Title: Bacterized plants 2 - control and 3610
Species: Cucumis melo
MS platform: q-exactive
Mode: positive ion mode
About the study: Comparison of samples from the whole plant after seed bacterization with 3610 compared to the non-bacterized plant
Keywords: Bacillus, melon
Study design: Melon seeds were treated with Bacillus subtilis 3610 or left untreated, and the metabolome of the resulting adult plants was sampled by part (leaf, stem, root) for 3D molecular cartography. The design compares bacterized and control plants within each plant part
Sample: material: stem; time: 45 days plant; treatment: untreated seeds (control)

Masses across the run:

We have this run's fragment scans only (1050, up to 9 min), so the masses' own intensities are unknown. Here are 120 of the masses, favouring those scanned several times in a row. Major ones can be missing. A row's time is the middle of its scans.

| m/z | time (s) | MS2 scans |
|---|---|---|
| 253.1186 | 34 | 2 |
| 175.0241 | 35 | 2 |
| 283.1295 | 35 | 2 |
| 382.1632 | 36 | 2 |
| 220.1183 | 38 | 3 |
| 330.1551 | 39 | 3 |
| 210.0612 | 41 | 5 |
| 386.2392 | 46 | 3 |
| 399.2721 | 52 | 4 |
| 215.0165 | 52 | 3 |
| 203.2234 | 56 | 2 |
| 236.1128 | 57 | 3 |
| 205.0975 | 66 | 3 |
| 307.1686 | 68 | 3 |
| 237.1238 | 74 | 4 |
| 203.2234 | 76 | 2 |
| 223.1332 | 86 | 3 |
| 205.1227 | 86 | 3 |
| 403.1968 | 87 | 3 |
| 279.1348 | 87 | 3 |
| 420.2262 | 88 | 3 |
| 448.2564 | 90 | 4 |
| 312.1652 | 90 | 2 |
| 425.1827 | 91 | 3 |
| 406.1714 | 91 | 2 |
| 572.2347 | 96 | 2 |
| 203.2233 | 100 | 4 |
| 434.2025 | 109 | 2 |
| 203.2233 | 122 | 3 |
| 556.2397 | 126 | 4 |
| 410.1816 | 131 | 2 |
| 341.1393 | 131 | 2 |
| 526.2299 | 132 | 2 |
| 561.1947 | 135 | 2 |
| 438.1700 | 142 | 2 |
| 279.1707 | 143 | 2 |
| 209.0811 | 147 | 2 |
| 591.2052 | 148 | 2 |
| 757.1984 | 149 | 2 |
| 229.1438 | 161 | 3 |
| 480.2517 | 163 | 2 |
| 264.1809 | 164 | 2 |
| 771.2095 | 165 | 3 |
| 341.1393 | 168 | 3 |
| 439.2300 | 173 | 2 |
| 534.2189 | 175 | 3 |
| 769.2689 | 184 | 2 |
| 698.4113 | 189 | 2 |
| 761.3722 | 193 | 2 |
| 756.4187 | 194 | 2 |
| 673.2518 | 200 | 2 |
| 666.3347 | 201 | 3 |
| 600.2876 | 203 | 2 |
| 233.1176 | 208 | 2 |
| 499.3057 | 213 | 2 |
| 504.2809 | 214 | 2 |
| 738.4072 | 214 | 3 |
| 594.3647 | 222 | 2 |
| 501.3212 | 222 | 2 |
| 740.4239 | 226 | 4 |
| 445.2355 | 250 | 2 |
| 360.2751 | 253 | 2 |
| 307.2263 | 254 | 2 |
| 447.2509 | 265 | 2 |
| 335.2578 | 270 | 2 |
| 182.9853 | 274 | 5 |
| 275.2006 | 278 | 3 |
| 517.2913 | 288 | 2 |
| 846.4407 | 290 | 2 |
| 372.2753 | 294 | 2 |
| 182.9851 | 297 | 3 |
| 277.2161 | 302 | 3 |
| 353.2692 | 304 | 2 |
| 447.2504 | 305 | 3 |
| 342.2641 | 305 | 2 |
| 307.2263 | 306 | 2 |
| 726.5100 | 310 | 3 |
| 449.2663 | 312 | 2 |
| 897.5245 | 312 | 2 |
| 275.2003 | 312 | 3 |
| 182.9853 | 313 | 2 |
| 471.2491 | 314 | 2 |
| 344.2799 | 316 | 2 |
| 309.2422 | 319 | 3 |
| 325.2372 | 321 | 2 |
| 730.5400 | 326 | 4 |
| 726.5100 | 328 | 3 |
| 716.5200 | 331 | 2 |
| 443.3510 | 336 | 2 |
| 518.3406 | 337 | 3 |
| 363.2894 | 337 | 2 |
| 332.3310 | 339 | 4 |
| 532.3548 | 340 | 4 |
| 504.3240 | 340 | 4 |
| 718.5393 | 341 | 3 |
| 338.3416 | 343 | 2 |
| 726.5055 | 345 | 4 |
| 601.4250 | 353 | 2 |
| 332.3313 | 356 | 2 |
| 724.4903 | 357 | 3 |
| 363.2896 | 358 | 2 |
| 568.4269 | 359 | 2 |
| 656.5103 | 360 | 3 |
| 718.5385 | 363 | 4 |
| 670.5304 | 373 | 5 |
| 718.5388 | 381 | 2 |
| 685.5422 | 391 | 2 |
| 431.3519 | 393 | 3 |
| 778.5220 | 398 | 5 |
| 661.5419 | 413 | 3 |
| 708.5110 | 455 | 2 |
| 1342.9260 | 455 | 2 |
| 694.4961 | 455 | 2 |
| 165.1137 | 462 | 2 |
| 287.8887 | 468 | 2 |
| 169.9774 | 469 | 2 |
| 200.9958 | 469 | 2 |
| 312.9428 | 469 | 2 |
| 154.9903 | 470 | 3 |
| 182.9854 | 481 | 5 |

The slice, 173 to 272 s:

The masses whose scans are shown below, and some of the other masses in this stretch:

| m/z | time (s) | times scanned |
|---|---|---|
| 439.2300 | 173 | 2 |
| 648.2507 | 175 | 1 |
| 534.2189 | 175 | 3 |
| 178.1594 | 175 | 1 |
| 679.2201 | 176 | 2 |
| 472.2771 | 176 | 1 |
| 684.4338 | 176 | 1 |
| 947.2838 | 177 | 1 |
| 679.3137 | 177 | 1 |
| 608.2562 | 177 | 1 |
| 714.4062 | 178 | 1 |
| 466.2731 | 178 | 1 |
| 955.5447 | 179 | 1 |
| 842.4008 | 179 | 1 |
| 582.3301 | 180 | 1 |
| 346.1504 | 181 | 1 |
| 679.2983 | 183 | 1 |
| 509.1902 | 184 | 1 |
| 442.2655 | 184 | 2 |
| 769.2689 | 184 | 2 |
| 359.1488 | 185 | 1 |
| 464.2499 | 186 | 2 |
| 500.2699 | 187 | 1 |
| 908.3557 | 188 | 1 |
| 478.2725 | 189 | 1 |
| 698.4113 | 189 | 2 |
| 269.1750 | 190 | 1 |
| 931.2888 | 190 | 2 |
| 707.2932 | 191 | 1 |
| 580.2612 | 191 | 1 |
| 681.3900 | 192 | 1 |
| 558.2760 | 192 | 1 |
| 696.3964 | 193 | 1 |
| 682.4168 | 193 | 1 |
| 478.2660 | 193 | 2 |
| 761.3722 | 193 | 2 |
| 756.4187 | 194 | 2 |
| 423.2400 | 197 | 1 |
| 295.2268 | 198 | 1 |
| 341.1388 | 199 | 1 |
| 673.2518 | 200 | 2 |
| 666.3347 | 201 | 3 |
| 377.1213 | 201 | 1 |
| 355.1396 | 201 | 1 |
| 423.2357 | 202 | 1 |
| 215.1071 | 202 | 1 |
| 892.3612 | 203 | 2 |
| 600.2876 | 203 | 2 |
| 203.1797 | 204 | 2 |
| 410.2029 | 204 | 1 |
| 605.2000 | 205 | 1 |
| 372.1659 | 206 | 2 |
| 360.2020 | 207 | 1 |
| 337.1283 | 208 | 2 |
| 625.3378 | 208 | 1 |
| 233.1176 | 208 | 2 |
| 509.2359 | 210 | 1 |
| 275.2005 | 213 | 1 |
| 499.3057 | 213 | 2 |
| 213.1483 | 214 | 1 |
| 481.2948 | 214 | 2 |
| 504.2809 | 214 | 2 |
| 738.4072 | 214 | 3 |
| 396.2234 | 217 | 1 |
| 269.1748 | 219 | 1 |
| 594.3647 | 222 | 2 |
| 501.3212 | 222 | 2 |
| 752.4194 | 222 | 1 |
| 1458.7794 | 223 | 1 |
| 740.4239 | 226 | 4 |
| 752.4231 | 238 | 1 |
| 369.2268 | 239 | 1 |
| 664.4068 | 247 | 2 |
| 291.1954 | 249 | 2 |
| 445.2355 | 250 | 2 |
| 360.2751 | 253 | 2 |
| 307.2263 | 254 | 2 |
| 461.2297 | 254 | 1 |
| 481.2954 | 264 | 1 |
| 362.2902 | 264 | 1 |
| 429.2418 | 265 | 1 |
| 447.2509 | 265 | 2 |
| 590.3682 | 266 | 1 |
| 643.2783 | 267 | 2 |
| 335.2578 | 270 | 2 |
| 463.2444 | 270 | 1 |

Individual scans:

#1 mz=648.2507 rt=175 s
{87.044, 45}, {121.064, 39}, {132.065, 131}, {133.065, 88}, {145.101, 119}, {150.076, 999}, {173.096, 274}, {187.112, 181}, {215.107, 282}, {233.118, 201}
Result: Formula candidates: C28H42NO16+, score 0.83. The first would be C28H38O16 as [M+NH4]+. Assuming C28H42NO16+: fragments: 233.118 C14H17O3+, 215.107 C14H15O2+, 187.112 C13H15O+, 173.096 C12H13O+, 150.076 C5H12NO4+, 145.101 C11H13+, 133.065 C9H9O+, 87.044 C4H7O2+.

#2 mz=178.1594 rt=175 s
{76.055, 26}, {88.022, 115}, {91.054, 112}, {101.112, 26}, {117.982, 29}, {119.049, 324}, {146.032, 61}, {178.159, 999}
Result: Ion formula probably C12H20N+.

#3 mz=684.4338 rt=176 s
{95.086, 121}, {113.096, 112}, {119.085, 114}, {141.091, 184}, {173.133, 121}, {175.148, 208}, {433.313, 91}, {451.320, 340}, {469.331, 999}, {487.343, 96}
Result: Ion C36H62NO11+, likely [M+NH4]+ of C36H58O11; structure open. Much of the strong signal is not assigned to this ion.

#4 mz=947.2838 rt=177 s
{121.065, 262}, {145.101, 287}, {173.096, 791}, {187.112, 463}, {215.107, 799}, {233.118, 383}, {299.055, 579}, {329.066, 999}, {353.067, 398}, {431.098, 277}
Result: Low-mass fragments fit 145.101 C11H13+.

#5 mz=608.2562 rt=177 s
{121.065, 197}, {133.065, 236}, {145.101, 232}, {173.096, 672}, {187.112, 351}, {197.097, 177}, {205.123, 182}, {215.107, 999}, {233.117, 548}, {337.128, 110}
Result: Ion formula probably C26H42NO15+.
Peaks: m/z 121.065 C8H9O+; m/z 133.065 C9H9O+; m/z 145.101 C11H13+; m/z 173.096 C12H13O+; m/z 187.112 C13H15O+; m/z 197.097 C14H13O+; m/z 205.123 C13H17O2+; m/z 215.107 C14H15O2+; m/z 233.117 C14H17O3+; m/z 337.128 C17H21O7+

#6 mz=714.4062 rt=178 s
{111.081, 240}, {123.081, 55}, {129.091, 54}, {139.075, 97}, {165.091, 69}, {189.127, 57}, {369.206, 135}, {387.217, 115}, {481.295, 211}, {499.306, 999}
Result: The ion is C36H60NO13+. Much of the strong signal is not assigned to this ion.

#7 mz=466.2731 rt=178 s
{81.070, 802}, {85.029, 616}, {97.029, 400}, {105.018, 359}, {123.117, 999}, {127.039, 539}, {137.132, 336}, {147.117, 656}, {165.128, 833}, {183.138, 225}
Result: Low-mass fragments fit 165.128 C11H17O+, 147.117 C11H15+, 137.132 C10H17+, 127.039 C6H7O3+, 123.117 C9H15+, 105.018 C3H5O4+, 97.029 C5H5O2+, 85.029 C4H5O2+, 81.070 C6H9+. Formula candidates: C24H40N3O4S+, score 0.19; C25H41NO5P+, score 0.09.

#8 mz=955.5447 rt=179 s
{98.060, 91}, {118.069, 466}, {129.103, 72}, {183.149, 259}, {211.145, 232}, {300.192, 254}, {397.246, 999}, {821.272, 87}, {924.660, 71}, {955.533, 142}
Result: Low-mass fragments fit 129.103 C6H13N2O+.

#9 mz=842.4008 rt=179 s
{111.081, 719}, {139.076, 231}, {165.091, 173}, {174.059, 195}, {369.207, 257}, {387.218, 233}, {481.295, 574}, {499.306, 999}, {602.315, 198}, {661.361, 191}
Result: Ion formula probably C41H64NO15S+.
Peaks: m/z 111.081 C7H11O+; m/z 139.076 C8H11O2+; m/z 165.091 C10H13O2+; m/z 174.059 C7H12NO2S+; m/z 369.207 C23H29O4+; m/z 387.218 C23H31O5+

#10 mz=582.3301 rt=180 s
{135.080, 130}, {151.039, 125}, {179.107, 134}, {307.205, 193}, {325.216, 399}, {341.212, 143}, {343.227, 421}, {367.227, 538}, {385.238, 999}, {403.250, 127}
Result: Tentatively CC(=O)C1C(O)CC2(C)C3CC=C4C(CC(OC5OC(CO)C(O)C(O)C5O)C(=O)C4(C)C)C3(C)C(=O)CC12C or a related isomer (C30H44O10, [M+NH4]+).
Peaks: m/z 135.080 C9H11O+; m/z 151.039 C8H7O3+; m/z 179.107 C11H15O2+; m/z 307.205 C22H27O+; m/z 325.216 C22H29O2+; m/z 341.212 C22H29O3+; m/z 343.227 C22H31O3+; m/z 385.238 C24H33O4+
Chance of each structure for C30H44O10 [M+NH4]+: 0.39 CC(=O)C1C(O)CC2(C)C3CC=C4C(CC(OC5OC(CO)C(O)C(O)C5O)C(=O)C4(C)C)C3(C)C(=O)CC12C; 0.61 other

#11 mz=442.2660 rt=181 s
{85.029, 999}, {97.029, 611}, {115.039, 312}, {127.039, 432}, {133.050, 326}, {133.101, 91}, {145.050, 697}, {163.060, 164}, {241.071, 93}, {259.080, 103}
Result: Putatively 2-octoxy-6-[[(2S,3R,4S,5R)-3,4,5-trihydroxyoxan-2-yl]oxymethyl]oxane-3,4,5-triol (C19H36O10, [M+NH4]+): CCCCCCCCOC1OC(COC2OCC(O)C(O)C2O)C(O)C(O)C1O No standard was run, so an isomer is possible.
Peaks: m/z 85.029 C4H5O2+; m/z 97.029 C5H5O2+; m/z 115.039 C5H7O3+; m/z 127.039 C6H7O3+; m/z 133.050 C5H9O4+; m/z 145.050 C6H9O4+; m/z 163.060 C6H11O5+; m/z 241.071 C11H13O6+

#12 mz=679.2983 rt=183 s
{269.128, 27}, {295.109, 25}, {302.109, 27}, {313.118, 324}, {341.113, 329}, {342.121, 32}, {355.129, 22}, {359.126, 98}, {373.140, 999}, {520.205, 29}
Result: Ion C35H43N4O10+, likely [M+H]+ of C35H42N4O10; structure open.
Peaks: m/z 313.118 C17H17N2O4+; m/z 341.113 C18H17N2O5+; m/z 373.140 C19H21N2O6+

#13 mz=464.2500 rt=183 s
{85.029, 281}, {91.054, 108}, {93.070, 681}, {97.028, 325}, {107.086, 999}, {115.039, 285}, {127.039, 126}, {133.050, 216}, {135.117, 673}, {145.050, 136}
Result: C21H34O10, [M+NH4]+: C1C=C(COC2OC(COC3OCC(O)(CO)C3O)C(O)C(O)C2O)C2CC1C2(C)C or an isomer (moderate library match).
Peaks: m/z 85.029 C4H5O2+; m/z 91.054 C7H7+; m/z 93.070 C7H9+; m/z 97.028 C5H5O2+; m/z 107.086 C8H11+; m/z 115.039 C5H7O3+; m/z 127.039 C6H7O3+; m/z 133.050 C5H9O4+; m/z 135.117 C10H15+; m/z 145.050 C6H9O4+

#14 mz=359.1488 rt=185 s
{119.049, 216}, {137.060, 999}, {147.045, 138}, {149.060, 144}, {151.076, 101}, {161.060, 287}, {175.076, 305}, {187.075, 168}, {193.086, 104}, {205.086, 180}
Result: Tentatively COc1cc(C(O)C(CO)Oc2ccc(C=CCO)cc2OC)ccc1O or a related isomer (C20H24O7, [M+H-H2O]+).
Peaks: m/z 119.049 C8H7O+; m/z 137.060 C8H9O2+; m/z 147.045 C9H7O2+; m/z 149.060 C9H9O2+; m/z 151.076 C9H11O2+; m/z 161.060 C10H9O2+; m/z 175.076 C11H11O2+; m/z 187.075 C12H11O2+; m/z 193.086 C11H13O3+; m/z 205.086 C12H13O3+
Chance of each structure for C20H24O7 [M+H-H2O]+: 0.36 COc1cc(C(O)C(CO)Oc2ccc(C=CCO)cc2OC)ccc1O; 0.64 other

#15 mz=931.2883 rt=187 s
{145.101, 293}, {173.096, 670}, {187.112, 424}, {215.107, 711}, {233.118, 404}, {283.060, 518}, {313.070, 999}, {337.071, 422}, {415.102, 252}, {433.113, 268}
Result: Low-mass fragments fit 145.101 C11H13+.

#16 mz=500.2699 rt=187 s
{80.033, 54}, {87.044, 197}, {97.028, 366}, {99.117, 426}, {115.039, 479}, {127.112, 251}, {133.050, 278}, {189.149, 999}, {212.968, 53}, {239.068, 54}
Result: Ion C21H42NO12+, likely [M+NH4]+ of C21H38O12; structure open. Class: Fatty Acyls.
Peaks: m/z 87.044 C4H7O2+; m/z 97.028 C5H5O2+; m/z 99.117 C7H15+; m/z 115.039 C5H7O3+; m/z 127.112 C8H15O+; m/z 133.050 C5H9O4+; m/z 189.149 C10H21O3+

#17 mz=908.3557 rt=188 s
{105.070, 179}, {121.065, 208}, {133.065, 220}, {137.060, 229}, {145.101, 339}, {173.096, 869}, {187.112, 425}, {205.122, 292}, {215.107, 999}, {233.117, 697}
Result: Low-mass fragments fit 145.101 C11H13+, 105.070 C8H9+.

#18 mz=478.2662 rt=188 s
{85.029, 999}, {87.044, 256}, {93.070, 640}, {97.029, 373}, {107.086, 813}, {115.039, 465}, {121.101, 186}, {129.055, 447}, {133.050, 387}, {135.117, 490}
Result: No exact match. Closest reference: a known compound, CC1(C)C2CC=C(COC3OC(COC4OCC(O)(CO)C4O)C(O)C(O)C3O)C1C2 ([M+NH4]+ 464.2490), shifted by +14.0157 (+CH2). That gives C22H36O10 ([M+NH4]+). Suggests one more CH2 (methylated form or homolog). The formula is firmer than the structure.
Peaks: m/z 85.029 C4H5O2+; m/z 87.044 C4H7O2+; m/z 93.070 C7H9+; m/z 97.029 C5H5O2+; m/z 107.086 C8H11+; m/z 115.039 C5H7O3+; m/z 121.101 C9H13+; m/z 129.055 C6H9O3+; m/z 133.050 C5H9O4+; m/z 135.117 C10H15+

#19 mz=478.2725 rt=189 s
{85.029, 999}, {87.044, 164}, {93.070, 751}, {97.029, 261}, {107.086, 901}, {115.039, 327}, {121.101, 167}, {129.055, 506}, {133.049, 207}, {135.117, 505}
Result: Low-mass fragments fit 135.117 C10H15+, 121.101 C9H13+, 115.039 C5H7O3+, 107.086 C8H11+, 97.029 C5H5O2+, 93.070 C7H9+, 87.044 C4H7O2+, 85.029 C4H5O2+. Formula candidates: C26H41NO5P+, score 0.15.

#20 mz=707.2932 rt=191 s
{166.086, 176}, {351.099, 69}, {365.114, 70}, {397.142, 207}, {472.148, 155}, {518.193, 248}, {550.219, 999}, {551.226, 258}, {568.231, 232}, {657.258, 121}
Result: Ion C36H43N4O11+, likely [M+H]+ of C36H42N4O11; structure open.
Peaks: m/z 166.086 C9H12NO2+; m/z 351.099 C19H15N2O5+; m/z 365.114 C20H17N2O5+; m/z 550.219 C29H32N3O8+; m/z 657.258 C35H37N4O9+

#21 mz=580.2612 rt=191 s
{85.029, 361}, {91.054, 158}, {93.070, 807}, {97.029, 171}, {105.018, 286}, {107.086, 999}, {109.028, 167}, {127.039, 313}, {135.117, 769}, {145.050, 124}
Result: Ion formula probably C23H43NNaO14+. This ion alone may not settle the call.
Peaks: m/z 85.029 C4H5O2+; m/z 91.054 C7H7+; m/z 93.070 C7H9+; m/z 97.029 C5H5O2+; m/z 105.018 C3H5O4+; m/z 107.086 C8H11+; m/z 109.028 C6H5O2+; m/z 127.039 C6H7O3+; m/z 135.117 C10H15+; m/z 145.050 C6H9O4+

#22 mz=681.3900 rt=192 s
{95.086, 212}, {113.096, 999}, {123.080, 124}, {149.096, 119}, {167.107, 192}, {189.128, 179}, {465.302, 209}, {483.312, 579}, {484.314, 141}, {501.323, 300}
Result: Tentatively CC(C)(O)CCC(=O)C(C)(O)C1C(O)CC2(C)C3CC=C4C(CC(OC5OC(CO)C(O)C(O)C5O)C(=O)C4(C)C)C3(C)C(=O)CC12C or a related isomer (C36H56O12, [M+H]+). Class: Steroids and steroid derivatives.
Peaks: m/z 95.086 C7H11+; m/z 113.096 C7H13O+; m/z 123.080 C8H11O+; m/z 149.096 C10H13O+; m/z 167.107 C10H15O2+; m/z 189.128 C13H17O+; m/z 483.312 C30H43O5+; m/z 501.323 C30H45O6+

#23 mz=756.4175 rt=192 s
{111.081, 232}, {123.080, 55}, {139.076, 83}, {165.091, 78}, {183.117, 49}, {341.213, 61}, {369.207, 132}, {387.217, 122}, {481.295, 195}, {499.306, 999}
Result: Ion C38H62NO14+, likely [M+NH4]+ of C38H58O14; structure open.
Peaks: m/z 111.081 C7H11O+; m/z 123.080 C8H11O+; m/z 139.076 C8H11O2+; m/z 165.091 C10H13O2+; m/z 183.117 C14H15+; m/z 341.213 C22H29O3+; m/z 369.207 C23H29O4+; m/z 387.217 C23H31O5+; m/z 499.306 C30H43O6+
Chance of each structure for C38H58O14 [M+NH4]+: 0.10 CC(=O)OC(C)(C)C=CC(=O)C(C)(O)C1C(O)CC2(C)C3C(O)C=C4C(CC(OC5OC(CO)C(O)C(O)C5O)C(O)C4(C)C)C3(C)C(=O)CC12C (in silico); 0.90 other

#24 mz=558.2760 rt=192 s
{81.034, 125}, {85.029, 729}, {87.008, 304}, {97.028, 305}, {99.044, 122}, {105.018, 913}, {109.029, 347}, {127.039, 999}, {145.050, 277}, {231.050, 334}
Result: Ion C23H44NO14+, likely [M+NH4]+ of C23H40O14; structure open.
Peaks: m/z 81.034 C5H5O+; m/z 85.029 C4H5O2+; m/z 87.008 C3H3O3+; m/z 97.028 C5H5O2+; m/z 99.044 C5H7O2+; m/z 105.018 C3H5O4+; m/z 109.029 C6H5O2+; m/z 127.039 C6H7O3+; m/z 145.050 C6H9O4+; m/z 231.050 C9H11O7+

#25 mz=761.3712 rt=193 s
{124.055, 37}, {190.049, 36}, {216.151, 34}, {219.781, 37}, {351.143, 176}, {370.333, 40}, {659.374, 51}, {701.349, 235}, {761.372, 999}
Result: Elutes with scan 23, and together they fit one molecule, C38H58O14, as [M+NH4]+ there and [M+Na]+ here. The ion is then C38H58NaO14+.
Peaks: m/z 216.151 C15H20O+•; m/z 659.374 C35H56NaO10+; m/z 701.349 C36H54NaO12+; m/z 761.372 precursor

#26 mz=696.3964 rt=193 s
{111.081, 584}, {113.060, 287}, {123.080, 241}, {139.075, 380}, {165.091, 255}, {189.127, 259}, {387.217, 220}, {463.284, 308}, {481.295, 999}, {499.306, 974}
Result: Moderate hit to arvenin III, CC(C)(O)C=CC(=O)C(C)(O)C1C(O)CC2(C)C3CC=C4C(CC(OC5OC(CO)C(O)C(O)C5O)C(=O)C4(C)C)C3(C)C(=O)CC12C; C36H54O12 as [M+NH4]+. The formula is firmer than the structure.
Peaks: m/z 111.081 C7H11O+; m/z 113.060 C6H9O2+; m/z 123.080 C8H11O+; m/z 139.075 C8H11O2+; m/z 189.127 C13H17O+; m/z 387.217 C23H31O5+; m/z 499.306 C30H43O6+

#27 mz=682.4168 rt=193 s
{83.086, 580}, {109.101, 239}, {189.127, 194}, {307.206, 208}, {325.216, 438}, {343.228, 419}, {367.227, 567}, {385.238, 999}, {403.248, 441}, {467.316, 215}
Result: Ion C36H60NO11+, likely [M+NH4]+ of C36H56O11; structure open.
Peaks: m/z 83.086 C6H11+; m/z 109.101 C8H13+; m/z 189.127 C13H17O+; m/z 307.206 C22H27O+; m/z 325.216 C22H29O2+; m/z 343.228 C22H31O3+; m/z 367.227 C24H31O3+; m/z 385.238 C24H33O4+; m/z 403.248 C24H35O5+

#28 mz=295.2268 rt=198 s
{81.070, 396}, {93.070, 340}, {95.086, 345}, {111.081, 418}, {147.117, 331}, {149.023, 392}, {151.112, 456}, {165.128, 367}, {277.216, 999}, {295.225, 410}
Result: The ion is C18H31O3+.
Peaks: m/z 81.070 C6H9+; m/z 93.070 C7H9+; m/z 95.086 C7H11+; m/z 111.081 C7H11O+; m/z 147.117 C11H15+; m/z 151.112 C10H15O+; m/z 165.128 C11H17O+; m/z 277.216 C18H29O2+; m/z 295.225 precursor

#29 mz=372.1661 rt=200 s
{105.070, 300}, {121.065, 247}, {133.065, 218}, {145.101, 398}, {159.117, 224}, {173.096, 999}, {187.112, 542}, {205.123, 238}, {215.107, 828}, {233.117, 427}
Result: Ion C17H26NO8+, likely [M+NH4]+ of C17H22O8; structure open.
Peaks: m/z 105.070 C8H9+; m/z 121.065 C8H9O+; m/z 133.065 C9H9O+; m/z 145.101 C11H13+; m/z 159.117 C12H15+; m/z 173.096 C12H13O+; m/z 187.112 C13H15O+; m/z 205.123 C13H17O2+; m/z 215.107 C14H15O2+; m/z 233.117 C14H17O3+

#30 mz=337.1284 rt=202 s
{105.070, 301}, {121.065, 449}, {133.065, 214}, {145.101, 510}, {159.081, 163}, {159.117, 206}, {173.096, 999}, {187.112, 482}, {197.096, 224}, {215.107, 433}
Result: Elutes with scan 29, and together they fit one molecule, C17H22O8, as [M+NH4]+ there and [M+H-H2O]+ here. That would make the ion C17H21O7+.
Peaks: m/z 105.070 C8H9+; m/z 121.065 C8H9O+; m/z 133.065 C9H9O+; m/z 145.101 C11H13+; m/z 159.081 C11H11O+; m/z 159.117 C12H15+; m/z 173.096 C12H13O+; m/z 187.112 C13H15O+; m/z 197.096 C14H13O+; m/z 215.107 C14H15O2+

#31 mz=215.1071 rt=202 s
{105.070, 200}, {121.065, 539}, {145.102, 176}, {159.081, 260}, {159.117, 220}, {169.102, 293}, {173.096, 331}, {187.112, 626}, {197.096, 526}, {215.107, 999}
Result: The ion is C14H15O2+.
Peaks: m/z 105.070 C8H9+; m/z 121.065 C8H9O+; m/z 145.102 C11H13+; m/z 159.081 C11H11O+; m/z 159.117 C12H15+; m/z 169.102 C13H13+; m/z 173.096 C12H13O+; m/z 187.112 C13H15O+; m/z 197.096 C14H13O+; m/z 215.107 precursor

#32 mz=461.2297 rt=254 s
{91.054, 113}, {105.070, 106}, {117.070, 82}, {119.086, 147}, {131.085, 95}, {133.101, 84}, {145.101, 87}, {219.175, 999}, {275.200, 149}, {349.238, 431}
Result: Formula candidates: C22H38O8P+, score 0.61; C27H34NaO5+, score 0.08. The first would be C22H37O8P as [M+H]+. Assuming C22H38O8P+: assigned product ions: 349.238 C21H33O4+, 275.200 C18H27O2+, 219.175 C15H23O+, 145.101 C11H13+, 133.101 C10H13+, 131.085 C10H11+, 119.086 C9H11+, 117.070 C9H9+, 105.070 C8H9+, 91.054 C7H7+.

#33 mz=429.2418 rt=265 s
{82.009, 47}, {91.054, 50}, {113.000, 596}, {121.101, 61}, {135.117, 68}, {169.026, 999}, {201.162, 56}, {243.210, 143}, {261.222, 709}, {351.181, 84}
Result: Low-mass fragments fit 135.117 C10H15+, 121.101 C9H13+, 91.054 C7H7+. Formula candidates: C22H38O6P+, score 0.35.

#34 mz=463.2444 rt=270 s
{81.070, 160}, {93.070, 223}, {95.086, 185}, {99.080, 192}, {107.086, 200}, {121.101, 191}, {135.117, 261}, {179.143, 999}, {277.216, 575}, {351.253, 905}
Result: Low-mass fragments fit 135.117 C10H15+, 121.101 C9H13+, 107.086 C8H11+, 95.086 C7H11+, 93.070 C7H9+, 81.070 C6H9+. Formula candidates: C22H40O8P+, score 0.38; C24H35N2O7+, score 0.13.

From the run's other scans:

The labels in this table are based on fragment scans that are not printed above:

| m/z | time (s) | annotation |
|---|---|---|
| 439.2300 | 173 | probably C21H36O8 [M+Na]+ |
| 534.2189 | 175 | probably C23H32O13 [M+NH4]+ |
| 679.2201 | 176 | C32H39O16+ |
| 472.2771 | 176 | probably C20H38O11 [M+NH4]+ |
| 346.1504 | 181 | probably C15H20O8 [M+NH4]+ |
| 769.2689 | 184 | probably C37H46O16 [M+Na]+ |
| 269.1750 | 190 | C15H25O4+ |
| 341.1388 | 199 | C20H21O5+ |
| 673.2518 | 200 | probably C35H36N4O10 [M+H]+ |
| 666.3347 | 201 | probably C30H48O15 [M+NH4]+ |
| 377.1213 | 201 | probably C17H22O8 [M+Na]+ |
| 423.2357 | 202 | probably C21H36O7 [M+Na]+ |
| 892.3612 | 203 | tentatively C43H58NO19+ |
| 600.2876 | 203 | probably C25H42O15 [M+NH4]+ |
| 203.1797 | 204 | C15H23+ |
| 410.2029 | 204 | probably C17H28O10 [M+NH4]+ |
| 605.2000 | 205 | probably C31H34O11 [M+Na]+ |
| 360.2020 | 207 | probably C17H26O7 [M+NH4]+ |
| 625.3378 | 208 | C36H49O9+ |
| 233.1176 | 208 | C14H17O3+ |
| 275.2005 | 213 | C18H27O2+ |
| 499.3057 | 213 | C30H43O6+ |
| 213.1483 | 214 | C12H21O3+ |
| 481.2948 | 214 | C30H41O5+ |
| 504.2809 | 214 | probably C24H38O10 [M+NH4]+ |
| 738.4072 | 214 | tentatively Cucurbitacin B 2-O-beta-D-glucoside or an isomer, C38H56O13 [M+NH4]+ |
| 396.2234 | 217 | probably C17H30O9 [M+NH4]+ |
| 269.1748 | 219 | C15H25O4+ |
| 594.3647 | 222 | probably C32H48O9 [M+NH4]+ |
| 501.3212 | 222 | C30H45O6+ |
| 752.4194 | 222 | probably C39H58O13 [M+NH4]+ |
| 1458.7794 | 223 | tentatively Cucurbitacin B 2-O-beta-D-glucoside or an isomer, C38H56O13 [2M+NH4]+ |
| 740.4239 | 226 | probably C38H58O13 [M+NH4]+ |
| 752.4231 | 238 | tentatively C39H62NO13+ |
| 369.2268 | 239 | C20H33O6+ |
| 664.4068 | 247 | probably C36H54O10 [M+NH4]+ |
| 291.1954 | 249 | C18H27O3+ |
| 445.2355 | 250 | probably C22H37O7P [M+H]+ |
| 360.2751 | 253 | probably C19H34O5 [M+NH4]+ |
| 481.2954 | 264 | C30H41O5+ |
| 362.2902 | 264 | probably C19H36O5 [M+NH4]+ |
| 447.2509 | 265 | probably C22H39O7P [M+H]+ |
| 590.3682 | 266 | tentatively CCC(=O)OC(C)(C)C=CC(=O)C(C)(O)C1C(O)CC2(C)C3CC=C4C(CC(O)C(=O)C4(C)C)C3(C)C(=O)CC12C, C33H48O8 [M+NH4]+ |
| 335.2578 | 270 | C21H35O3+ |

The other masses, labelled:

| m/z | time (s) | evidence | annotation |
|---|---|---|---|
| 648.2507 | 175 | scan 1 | unassigned |
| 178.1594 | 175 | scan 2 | tentatively C12H20N+ |
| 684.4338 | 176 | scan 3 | probably C36H58O11 [M+NH4]+ (the spectrum may be mixed) |
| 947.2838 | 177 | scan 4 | unassigned |
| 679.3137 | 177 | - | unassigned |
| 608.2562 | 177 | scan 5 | tentatively C26H42NO15+ |
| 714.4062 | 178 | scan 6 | probably C36H60NO13+ (the spectrum may be mixed) |
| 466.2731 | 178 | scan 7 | unassigned |
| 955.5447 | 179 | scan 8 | unassigned |
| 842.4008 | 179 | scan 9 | tentatively C41H64NO15S+ |
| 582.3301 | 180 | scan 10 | tentatively CC(=O)C1C(O)CC2(C)C3CC=C4C(CC(OC5OC(CO)C(O)C(O)C5O)C(=O)C4(C)C)C3(C)C(=O)CC12C or an isomer, C30H44O10 [M+NH4]+ |
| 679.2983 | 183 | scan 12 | probably C35H42N4O10 [M+H]+ |
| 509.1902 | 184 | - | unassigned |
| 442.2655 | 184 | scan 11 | putatively 2-octoxy-6-[[(2S,3R,4S,5R)-3,4,5-trihydroxyoxan-2-yl]oxymethyl]oxane-3,4,5-triol or an isomer, C19H36O10 [M+NH4]+ |
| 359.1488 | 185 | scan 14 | tentatively COc1cc(C(O)C(CO)Oc2ccc(C=CCO)cc2OC)ccc1O or an isomer, C20H24O7 [M+H-H2O]+ |
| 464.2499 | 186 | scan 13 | tentatively CC1(C)C2CC=C(COC3OC(COC4OCC(O)(CO)C4O)C(O)C(O)C3O)C1C2 or an isomer, C21H34O10 [M+NH4]+ |
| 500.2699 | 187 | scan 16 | probably C21H38O12 [M+NH4]+ |
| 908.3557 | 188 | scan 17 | unassigned |
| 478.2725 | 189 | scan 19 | unassigned |
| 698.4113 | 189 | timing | probably [M+NH4]+ of the molecule that gives 681.3900 (C36H56O12) |
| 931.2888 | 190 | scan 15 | unassigned |
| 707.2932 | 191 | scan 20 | probably C36H42N4O11 [M+H]+ |
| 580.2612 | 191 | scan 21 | tentatively C23H43NNaO14+ |
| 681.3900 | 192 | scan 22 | tentatively CC(C)(O)CCC(=O)C(C)(O)C1C(O)CC2(C)C3CC=C4C(CC(OC5OC(CO)C(O)C(O)C5O)C(=O)C4(C)C)C3(C)C(=O)CC12C or an isomer, C36H56O12 [M+H]+ |
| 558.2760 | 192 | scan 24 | probably C23H40O14 [M+NH4]+ |
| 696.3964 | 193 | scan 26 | tentatively arvenin III or an isomer, C36H54O12 [M+NH4]+ |
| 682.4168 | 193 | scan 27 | probably C36H56O11 [M+NH4]+ |
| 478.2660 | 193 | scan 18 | probably C22H36O10 [M+NH4]+ |
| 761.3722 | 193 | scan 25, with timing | probably [M+Na]+ of the molecule that gives 756.4187 (C38H58O14) |
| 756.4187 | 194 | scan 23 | probably C38H58O14 [M+NH4]+ |
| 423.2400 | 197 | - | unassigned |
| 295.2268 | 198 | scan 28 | C18H31O3+ |
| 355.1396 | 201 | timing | probably [M+H]+ of the molecule that gives 372.1659 (C17H22O8) |
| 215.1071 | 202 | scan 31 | C14H15O2+ |
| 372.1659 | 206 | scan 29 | probably C17H22O8 [M+NH4]+ |
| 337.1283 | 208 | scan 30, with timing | probably [M+H-H2O]+ of the molecule that gives 372.1659 (C17H22O8) |
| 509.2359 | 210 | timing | probably [M+Na]+ of the molecule that gives 504.2809 (C24H38O10) |
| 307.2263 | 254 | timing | probably [M+H-2H2O]+ of the molecule that gives 360.2751 (C19H34O5) |
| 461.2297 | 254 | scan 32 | unassigned |
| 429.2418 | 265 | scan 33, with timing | probably [M+H-H2O]+ of the molecule that gives 447.2509 (C22H39O7P) |
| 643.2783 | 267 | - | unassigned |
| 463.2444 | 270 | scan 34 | unassigned |

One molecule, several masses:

- At 192 s, 2 masses probably come from one molecule, tentatively CC(C)(O)CCC(=O)C(C)(O)C1C(O)CC2(C)C3CC=C4C(CC(OC5OC(CO)C(O)C(O)C5O)C(=O)C4(C)C)C3(C)C(=O)CC12C or an isomer (C36H56O12): 681.3900 [M+H]+ and 698.4113 [M+NH4]+.
- At 194 s, 2 masses probably come from one molecule, C38H58O14: 756.4187 [M+NH4]+ and 761.3722 [M+Na]+.
- At 206 s, 3 masses probably come from one molecule, C17H22O8: 372.1659 [M+NH4]+, 355.1396 [M+H]+ and 337.1283 [M+H-H2O]+.
- At 214 s, 2 masses probably come from one molecule, C24H38O10: 504.2809 [M+NH4]+ and 509.2359 [M+Na]+.
- At 253 s, 2 masses probably come from one molecule, C19H34O5: 360.2751 [M+NH4]+ and 307.2263 [M+H-2H2O]+.
- At 265 s, 2 masses probably come from one molecule, C22H39O7P: 447.2509 [M+H]+ and 429.2418 [M+H-H2O]+.